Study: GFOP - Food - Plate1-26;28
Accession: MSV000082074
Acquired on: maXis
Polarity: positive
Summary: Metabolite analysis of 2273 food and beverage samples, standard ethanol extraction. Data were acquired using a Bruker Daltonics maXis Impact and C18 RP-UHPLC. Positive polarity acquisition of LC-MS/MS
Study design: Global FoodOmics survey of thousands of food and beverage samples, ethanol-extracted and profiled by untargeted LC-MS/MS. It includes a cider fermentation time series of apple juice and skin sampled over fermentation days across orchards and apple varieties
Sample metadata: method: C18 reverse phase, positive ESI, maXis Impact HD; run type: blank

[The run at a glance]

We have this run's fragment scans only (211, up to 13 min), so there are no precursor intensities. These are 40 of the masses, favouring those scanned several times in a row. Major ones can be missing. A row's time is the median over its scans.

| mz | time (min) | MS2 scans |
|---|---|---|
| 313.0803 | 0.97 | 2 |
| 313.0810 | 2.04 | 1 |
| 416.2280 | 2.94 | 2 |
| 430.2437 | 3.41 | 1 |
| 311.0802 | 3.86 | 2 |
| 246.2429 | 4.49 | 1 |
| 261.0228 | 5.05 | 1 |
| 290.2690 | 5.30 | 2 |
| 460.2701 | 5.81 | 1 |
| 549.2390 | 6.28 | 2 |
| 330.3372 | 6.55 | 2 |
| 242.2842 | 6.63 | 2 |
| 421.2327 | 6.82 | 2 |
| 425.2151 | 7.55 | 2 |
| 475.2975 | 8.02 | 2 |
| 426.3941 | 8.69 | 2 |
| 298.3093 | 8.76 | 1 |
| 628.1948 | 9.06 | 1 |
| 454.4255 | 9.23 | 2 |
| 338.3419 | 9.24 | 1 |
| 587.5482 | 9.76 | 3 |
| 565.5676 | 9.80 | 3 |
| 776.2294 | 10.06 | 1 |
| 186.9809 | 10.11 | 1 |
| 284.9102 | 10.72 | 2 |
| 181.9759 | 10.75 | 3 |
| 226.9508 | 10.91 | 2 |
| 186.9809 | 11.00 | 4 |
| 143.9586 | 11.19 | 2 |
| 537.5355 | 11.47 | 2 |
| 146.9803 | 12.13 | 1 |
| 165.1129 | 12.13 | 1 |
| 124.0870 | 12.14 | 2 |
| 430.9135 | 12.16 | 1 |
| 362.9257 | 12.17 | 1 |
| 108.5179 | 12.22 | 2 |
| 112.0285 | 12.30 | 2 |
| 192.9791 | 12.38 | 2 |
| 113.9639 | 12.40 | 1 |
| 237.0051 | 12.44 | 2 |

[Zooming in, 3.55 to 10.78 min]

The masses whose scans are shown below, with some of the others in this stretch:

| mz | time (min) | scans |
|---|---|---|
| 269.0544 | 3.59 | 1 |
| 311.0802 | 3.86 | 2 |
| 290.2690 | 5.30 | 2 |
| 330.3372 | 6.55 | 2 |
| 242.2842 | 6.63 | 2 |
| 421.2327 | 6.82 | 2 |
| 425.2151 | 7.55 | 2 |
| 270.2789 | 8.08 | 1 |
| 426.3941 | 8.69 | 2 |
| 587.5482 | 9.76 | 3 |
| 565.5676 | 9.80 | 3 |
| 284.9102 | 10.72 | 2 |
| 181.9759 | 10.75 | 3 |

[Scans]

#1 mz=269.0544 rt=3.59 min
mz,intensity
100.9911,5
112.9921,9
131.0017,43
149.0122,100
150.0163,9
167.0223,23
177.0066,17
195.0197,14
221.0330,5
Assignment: Likely metal adduct ion. Estimated probability 0.70.

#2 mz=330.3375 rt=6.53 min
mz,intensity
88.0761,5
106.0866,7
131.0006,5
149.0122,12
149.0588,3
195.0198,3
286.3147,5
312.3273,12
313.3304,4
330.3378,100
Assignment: Ion formula C20H44NO2+; adduct and structure open.

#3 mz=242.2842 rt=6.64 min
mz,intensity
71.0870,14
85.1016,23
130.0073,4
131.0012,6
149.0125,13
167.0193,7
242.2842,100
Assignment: Ion formula C16H36N+; adduct and structure open.

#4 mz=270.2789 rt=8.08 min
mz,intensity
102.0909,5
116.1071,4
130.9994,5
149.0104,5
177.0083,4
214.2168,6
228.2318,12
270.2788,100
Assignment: C17H36NO+; most likely C17H35NO as [M+H]+. No structure assigned. Estimated probability 0.80.
Annotated peaks:
- m/z 270.2788 C17H36NO+ (precursor)
- m/z 228.2318 C14H30NO+ (loss of C3H6)
- m/z 214.2168 C13H28NO+ (loss of C4H8)
- m/z 116.1071 C6H14NO+
- m/z 102.0909 C5H12NO+
Structure candidates for C17H35NO [M+H]+, most likely first:
- 20% N-propyltetradecanamide, CCCCCCCCCCCCCC(=O)NCCC
- 12% N-(propan-2-yl)tetradecanamide, CCCCCCCCCCCCCC(=O)NC(C)C
- 10% Capsi-amide, CC(=O)NCCCCCCCCCCCCC(C)C
- 5% N-butyltridecanamide, CCCCCCCCCCCCC(=O)NCCCC
- 5% N-dodecylpentanamide, CCCCCCCCCCCCNC(=O)CCCC
- 48% none of these

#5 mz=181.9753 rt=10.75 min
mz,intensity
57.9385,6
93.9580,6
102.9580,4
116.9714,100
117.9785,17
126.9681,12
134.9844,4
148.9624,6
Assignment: Likely inorganic or metal-containing ion. Estimated probability 0.80.

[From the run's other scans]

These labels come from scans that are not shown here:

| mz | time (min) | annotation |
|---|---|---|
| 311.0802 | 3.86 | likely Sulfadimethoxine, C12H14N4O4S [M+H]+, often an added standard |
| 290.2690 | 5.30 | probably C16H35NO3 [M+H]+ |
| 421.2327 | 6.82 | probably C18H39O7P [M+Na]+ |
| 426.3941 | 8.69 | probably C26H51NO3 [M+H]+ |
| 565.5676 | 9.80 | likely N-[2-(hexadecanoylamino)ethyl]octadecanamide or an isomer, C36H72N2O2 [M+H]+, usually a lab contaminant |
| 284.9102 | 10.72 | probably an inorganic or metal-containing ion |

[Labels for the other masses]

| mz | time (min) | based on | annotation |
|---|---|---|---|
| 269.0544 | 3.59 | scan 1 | probably a metal adduct ion |
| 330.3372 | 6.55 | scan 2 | probably C20H44NO2+ |
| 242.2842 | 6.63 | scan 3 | probably C16H36N+ |
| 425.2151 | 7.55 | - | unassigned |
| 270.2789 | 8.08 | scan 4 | probably C17H35NO [M+H]+ |
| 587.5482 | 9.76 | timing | probably [M+Na]+ of the molecule that gives 565.5676 (likely N-[2-(hexadecanoylamino)ethyl]octadecanamide or an isomer), usually a lab contaminant |
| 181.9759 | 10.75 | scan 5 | probably an inorganic or metal-containing ion |

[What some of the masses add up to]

- At 9.80 min, 2 masses probably come from one molecule, likely N-[2-(hexadecanoylamino)ethyl]octadecanamide or an isomer (C36H72N2O2), usually a lab contaminant: 565.5676 [M+H]+ and 587.5482 [M+Na]+.